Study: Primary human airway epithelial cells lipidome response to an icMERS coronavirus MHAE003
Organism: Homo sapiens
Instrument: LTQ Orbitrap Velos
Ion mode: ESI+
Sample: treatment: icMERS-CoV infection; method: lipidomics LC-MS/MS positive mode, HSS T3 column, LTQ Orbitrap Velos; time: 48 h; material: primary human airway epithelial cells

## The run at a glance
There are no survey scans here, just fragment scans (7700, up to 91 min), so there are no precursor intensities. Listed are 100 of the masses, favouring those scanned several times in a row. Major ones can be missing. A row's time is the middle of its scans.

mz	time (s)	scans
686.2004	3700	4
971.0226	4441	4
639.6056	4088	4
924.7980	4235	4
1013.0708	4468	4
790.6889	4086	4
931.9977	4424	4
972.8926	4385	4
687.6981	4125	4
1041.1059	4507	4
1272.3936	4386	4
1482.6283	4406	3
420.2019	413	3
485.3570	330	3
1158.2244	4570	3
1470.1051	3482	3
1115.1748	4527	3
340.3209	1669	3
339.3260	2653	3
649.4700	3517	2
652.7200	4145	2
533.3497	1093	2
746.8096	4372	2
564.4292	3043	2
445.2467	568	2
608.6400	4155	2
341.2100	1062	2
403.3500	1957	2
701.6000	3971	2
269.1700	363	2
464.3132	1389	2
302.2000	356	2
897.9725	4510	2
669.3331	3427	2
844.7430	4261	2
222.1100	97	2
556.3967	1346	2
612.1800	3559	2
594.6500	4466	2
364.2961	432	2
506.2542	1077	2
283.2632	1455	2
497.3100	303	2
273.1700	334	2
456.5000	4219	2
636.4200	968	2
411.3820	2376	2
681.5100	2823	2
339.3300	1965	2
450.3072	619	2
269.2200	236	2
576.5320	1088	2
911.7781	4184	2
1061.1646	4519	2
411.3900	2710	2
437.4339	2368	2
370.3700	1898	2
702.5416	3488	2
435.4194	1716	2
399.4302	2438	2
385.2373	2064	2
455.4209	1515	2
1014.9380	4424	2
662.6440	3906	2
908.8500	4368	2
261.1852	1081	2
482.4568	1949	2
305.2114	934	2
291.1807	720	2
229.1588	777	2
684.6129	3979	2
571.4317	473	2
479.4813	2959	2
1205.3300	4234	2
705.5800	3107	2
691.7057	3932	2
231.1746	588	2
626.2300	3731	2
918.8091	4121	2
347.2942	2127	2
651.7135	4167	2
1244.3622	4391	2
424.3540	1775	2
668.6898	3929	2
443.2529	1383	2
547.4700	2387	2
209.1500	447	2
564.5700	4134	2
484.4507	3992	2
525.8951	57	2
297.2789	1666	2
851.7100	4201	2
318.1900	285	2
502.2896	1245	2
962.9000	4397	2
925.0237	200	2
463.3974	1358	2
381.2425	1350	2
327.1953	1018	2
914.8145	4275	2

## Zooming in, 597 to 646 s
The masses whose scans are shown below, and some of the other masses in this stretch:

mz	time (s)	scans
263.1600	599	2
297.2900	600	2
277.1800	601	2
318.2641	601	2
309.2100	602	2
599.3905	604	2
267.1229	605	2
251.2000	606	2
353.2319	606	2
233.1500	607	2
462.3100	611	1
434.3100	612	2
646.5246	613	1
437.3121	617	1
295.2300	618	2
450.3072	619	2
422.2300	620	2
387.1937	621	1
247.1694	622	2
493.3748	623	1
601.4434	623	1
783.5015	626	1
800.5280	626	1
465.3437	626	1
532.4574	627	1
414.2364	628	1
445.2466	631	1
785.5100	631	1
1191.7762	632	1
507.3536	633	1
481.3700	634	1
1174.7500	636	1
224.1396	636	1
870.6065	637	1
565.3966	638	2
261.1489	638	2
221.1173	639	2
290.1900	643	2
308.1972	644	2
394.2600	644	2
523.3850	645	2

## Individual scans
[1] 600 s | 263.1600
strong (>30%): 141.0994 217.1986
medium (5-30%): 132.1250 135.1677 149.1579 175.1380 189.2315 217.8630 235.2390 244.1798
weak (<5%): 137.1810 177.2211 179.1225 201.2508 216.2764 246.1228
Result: Ion formula probably C14H24NaO3+. This ion alone may not settle the call. Much of the strong signal is not assigned to this ion.

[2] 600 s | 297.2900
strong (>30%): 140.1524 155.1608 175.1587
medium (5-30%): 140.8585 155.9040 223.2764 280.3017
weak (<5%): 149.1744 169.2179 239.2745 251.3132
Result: Composition C18H37N2O+; not identified further. A better scan would help confirm this. Much of the strong signal is not assigned to this ion.

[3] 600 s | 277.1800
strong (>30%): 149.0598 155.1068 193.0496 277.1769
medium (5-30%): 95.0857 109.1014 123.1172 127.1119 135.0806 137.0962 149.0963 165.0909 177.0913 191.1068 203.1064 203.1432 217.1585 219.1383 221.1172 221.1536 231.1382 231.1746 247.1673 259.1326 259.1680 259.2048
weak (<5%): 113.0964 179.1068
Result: Losses from the precursor: CH2O2 to 231.1746, C2H6O to 231.1382, C4H8 to 221.1172. By mass alone: 123.1172 C9H15+, 109.1014 C8H13+, 95.0857 C7H11+.

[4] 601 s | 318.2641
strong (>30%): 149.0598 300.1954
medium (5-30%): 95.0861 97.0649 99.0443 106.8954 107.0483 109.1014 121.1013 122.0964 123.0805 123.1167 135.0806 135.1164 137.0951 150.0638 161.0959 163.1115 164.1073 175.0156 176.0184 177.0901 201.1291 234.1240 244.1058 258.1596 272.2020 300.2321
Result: By mass alone: 109.1014 C8H13+, 95.0861 C7H11+.

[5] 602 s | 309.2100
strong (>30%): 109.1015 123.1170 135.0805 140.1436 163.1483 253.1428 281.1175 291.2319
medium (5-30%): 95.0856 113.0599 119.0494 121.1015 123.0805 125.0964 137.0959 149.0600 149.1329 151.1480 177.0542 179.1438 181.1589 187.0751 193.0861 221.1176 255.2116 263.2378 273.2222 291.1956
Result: By mass alone: 163.1483 C12H19+, 151.1480 C11H19+, 149.1329 C11H17+, 140.1436 C9H18N+, 123.1170 C9H15+, 121.1015 C9H13+, 109.1015 C8H13+, 95.0856 C7H11+.

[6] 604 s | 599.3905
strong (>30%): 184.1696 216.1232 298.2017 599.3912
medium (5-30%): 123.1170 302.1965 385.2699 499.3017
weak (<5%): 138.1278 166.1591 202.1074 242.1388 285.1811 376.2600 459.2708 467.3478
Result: By mass alone: 166.1591 C11H20N+, 123.1170 C9H15+.

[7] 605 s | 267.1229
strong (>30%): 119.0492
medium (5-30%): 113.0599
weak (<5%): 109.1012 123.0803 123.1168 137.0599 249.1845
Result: Likely formula C14H18O5 ([M+H]+, ion C14H19O5+).
Peak assignments: 137.0599: C8H9O2+ | 119.0492: C8H7O+ | 113.0599: C6H9O2+ | 109.1012: C8H13+

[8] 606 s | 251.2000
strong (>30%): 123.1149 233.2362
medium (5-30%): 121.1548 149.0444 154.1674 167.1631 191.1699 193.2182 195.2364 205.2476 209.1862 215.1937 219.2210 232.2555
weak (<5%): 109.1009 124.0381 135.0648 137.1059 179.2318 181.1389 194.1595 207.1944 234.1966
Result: Composition C16H27O2+; not identified further. A better scan would help confirm this. Much of the strong signal is not assigned to this ion.

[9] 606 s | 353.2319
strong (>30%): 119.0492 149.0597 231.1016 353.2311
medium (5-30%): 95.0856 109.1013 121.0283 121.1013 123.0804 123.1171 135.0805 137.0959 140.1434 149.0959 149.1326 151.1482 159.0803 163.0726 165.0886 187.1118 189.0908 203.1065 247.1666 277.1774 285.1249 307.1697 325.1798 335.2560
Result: Ion formula probably C20H33O5+. The call may need more than this one scan.
Peak assignments: 353.2311: precursor | 189.0908: C12H13O2+ | 187.1118: C13H15O+ | 159.0803: C11H11O+ | 151.1482: C11H19+ | 149.1326: C11H17+ | 149.0959: C10H13O+ | 149.0597: C9H9O2+ | 137.0959: C9H13O+ | 135.0805: C9H11O+ | 123.1171: C9H15+ | 123.0804: C8H11O+ | 121.1013: C9H13+ | 121.0283: C7H5O2+ | 119.0492: C8H7O+ | 109.1013: C8H13+ | 95.0856: C7H11+

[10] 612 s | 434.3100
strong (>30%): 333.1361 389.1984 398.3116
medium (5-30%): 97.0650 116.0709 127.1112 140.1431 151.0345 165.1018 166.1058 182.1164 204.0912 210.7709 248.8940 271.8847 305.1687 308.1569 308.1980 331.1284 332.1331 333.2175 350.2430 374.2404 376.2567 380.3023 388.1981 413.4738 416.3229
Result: By mass alone: 140.1431 C9H18N+, 116.0709 C5H10NO2+.

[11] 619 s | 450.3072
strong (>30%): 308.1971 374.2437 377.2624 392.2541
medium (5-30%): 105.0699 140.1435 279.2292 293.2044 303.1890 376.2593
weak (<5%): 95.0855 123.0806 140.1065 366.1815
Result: By mass alone: 140.1435 C9H18N+, 105.0699 C8H9+.

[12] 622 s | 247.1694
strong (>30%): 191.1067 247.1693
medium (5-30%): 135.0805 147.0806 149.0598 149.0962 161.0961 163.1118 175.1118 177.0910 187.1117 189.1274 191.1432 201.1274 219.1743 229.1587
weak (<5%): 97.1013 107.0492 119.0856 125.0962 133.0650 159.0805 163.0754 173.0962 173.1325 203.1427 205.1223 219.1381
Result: Likely formula C16H22O2 ([M+H]+, ion C16H23O2+).
Peak assignments: 247.1693: precursor | 229.1587: C16H21O+ | 219.1743: C15H23O+ | 219.1381: C14H19O2+ | 205.1223: C13H17O2+ | 203.1427: C14H19O+ | 201.1274: C14H17O+ | 191.1432: C13H19O+ | 191.1067: C12H15O2+ | 189.1274: C13H17O+ | 187.1117: C13H15O+ | 177.0910: C11H13O2+ | 175.1118: C12H15O+ | 173.1325: C13H17+ | 173.0962: C12H13O+ | 163.1118: C11H15O+ | 163.0754: C10H11O2+ | 161.0961: C11H13O+ | 159.0805: C11H11O+ | 149.0962: C10H13O+ | 149.0598: C9H9O2+ | 147.0806: C10H11O+ | 135.0805: C9H11O+ | 133.0650: C9H9O+ | 125.0962: C8H13O+ | 119.0856: C9H11+ | 107.0492: C7H7O+ | 97.1013: C7H13+

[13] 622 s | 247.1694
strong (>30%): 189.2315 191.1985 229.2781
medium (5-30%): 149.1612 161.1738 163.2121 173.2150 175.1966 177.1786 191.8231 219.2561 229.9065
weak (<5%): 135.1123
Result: Composition C16H23O2+; not identified further. A better scan would help confirm this. Much of the strong signal is not assigned to this ion.

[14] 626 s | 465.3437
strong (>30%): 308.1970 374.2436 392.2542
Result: Formula candidates: C25H45N4O4+ 0.19.

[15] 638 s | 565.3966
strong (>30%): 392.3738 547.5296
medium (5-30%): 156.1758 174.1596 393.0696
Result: By mass alone: 174.1596 C8H20N3O+, 156.1758 C10H22N+.

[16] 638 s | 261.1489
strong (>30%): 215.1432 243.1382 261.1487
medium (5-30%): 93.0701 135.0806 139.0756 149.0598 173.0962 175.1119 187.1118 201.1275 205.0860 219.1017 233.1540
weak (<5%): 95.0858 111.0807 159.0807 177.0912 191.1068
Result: Level 3: related to the [M+H-H2O]+ ion of parthenolide, C=C1C(=O)OC2C1CCC(C)=CCCC1(C)OC21, with +CH2O (+30.0106 Da). Ion formula C16H21O3+. The scaffold is a hypothesis.
Peak assignments: 261.1487: precursor | 243.1382: C16H19O2+ | 233.1540: C15H21O2+ | 219.1017: C13H15O3+ | 215.1432: C15H19O+ | 205.0860: C12H13O3+ | 201.1275: C14H17O+ | 191.1068: C12H15O2+ | 187.1118: C13H15O+ | 177.0912: C11H13O2+ | 175.1119: C12H15O+ | 173.0962: C12H13O+ | 159.0807: C11H11O+ | 149.0598: C9H9O2+ | 135.0806: C9H11O+ | 111.0807: C7H11O+ | 95.0858: C7H11+ | 93.0701: C7H9+

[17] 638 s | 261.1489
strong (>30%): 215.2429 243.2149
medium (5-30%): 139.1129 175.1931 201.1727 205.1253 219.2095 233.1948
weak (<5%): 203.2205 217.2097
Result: Composition C16H21O3+; not identified further. A better scan would help confirm this. Much of the strong signal is not assigned to this ion.

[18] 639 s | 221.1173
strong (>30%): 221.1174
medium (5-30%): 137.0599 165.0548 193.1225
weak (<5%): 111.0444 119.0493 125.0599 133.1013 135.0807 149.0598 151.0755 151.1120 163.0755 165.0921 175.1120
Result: Composition C13H17O3+; not identified further.
Peak assignments: 221.1174: precursor | 193.1225: C12H17O2+ | 175.1120: C12H15O+ | 165.0548: C9H9O3+ | 163.0755: C10H11O2+ | 151.1120: C10H15O+ | 151.0755: C9H11O2+ | 149.0598: C9H9O2+ | 137.0599: C8H9O2+ | 135.0807: C9H11O+ | 133.1013: C10H13+ | 125.0599: C7H9O2+ | 119.0493: C8H7O+

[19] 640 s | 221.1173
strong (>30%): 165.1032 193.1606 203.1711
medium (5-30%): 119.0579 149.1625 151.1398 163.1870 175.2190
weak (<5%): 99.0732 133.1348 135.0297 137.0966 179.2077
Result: Composition C13H17O3+; not identified further. A better scan would help confirm this. Much of the strong signal is not assigned to this ion.

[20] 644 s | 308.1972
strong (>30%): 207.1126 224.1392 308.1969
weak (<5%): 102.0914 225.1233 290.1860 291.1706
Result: Composition C16H26N3O3+; not identified further.
Peak assignments: 308.1969: precursor | 290.1860: C16H24N3O2+ | 224.1392: C11H18N3O2+ | 207.1126: C11H15N2O2+ | 102.0914: C5H12NO+

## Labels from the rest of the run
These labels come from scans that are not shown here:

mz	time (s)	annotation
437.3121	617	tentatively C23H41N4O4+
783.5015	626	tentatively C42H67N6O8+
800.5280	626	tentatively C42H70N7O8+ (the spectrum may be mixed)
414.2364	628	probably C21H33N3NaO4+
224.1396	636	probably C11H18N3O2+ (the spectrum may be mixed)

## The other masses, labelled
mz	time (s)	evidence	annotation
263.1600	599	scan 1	tentatively C14H24NaO3+ (the spectrum may be mixed)
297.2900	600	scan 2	probably C18H37N2O+ (the spectrum may be mixed)
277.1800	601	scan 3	unknown
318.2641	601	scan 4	unknown
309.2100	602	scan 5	unknown
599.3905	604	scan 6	unknown
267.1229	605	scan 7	probably C14H18O5 [M+H]+
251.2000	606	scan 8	probably C16H27O2+ (the spectrum may be mixed)
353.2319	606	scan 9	tentatively C20H33O5+
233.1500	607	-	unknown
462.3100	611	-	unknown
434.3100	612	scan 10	unknown
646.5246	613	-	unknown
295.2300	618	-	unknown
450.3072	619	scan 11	unknown
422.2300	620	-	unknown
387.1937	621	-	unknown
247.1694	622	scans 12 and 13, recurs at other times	probably C16H22O2 [M+H]+ (perhaps background, or a peak's tail)
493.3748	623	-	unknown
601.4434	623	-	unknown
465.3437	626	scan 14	unknown
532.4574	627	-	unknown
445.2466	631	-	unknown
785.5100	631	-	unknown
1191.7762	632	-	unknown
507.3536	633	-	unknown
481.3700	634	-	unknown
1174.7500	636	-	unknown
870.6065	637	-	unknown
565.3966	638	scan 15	unknown
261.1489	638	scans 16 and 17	C16H21O3+
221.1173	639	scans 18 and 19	C13H17O3+
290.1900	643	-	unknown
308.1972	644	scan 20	C16H26N3O3+
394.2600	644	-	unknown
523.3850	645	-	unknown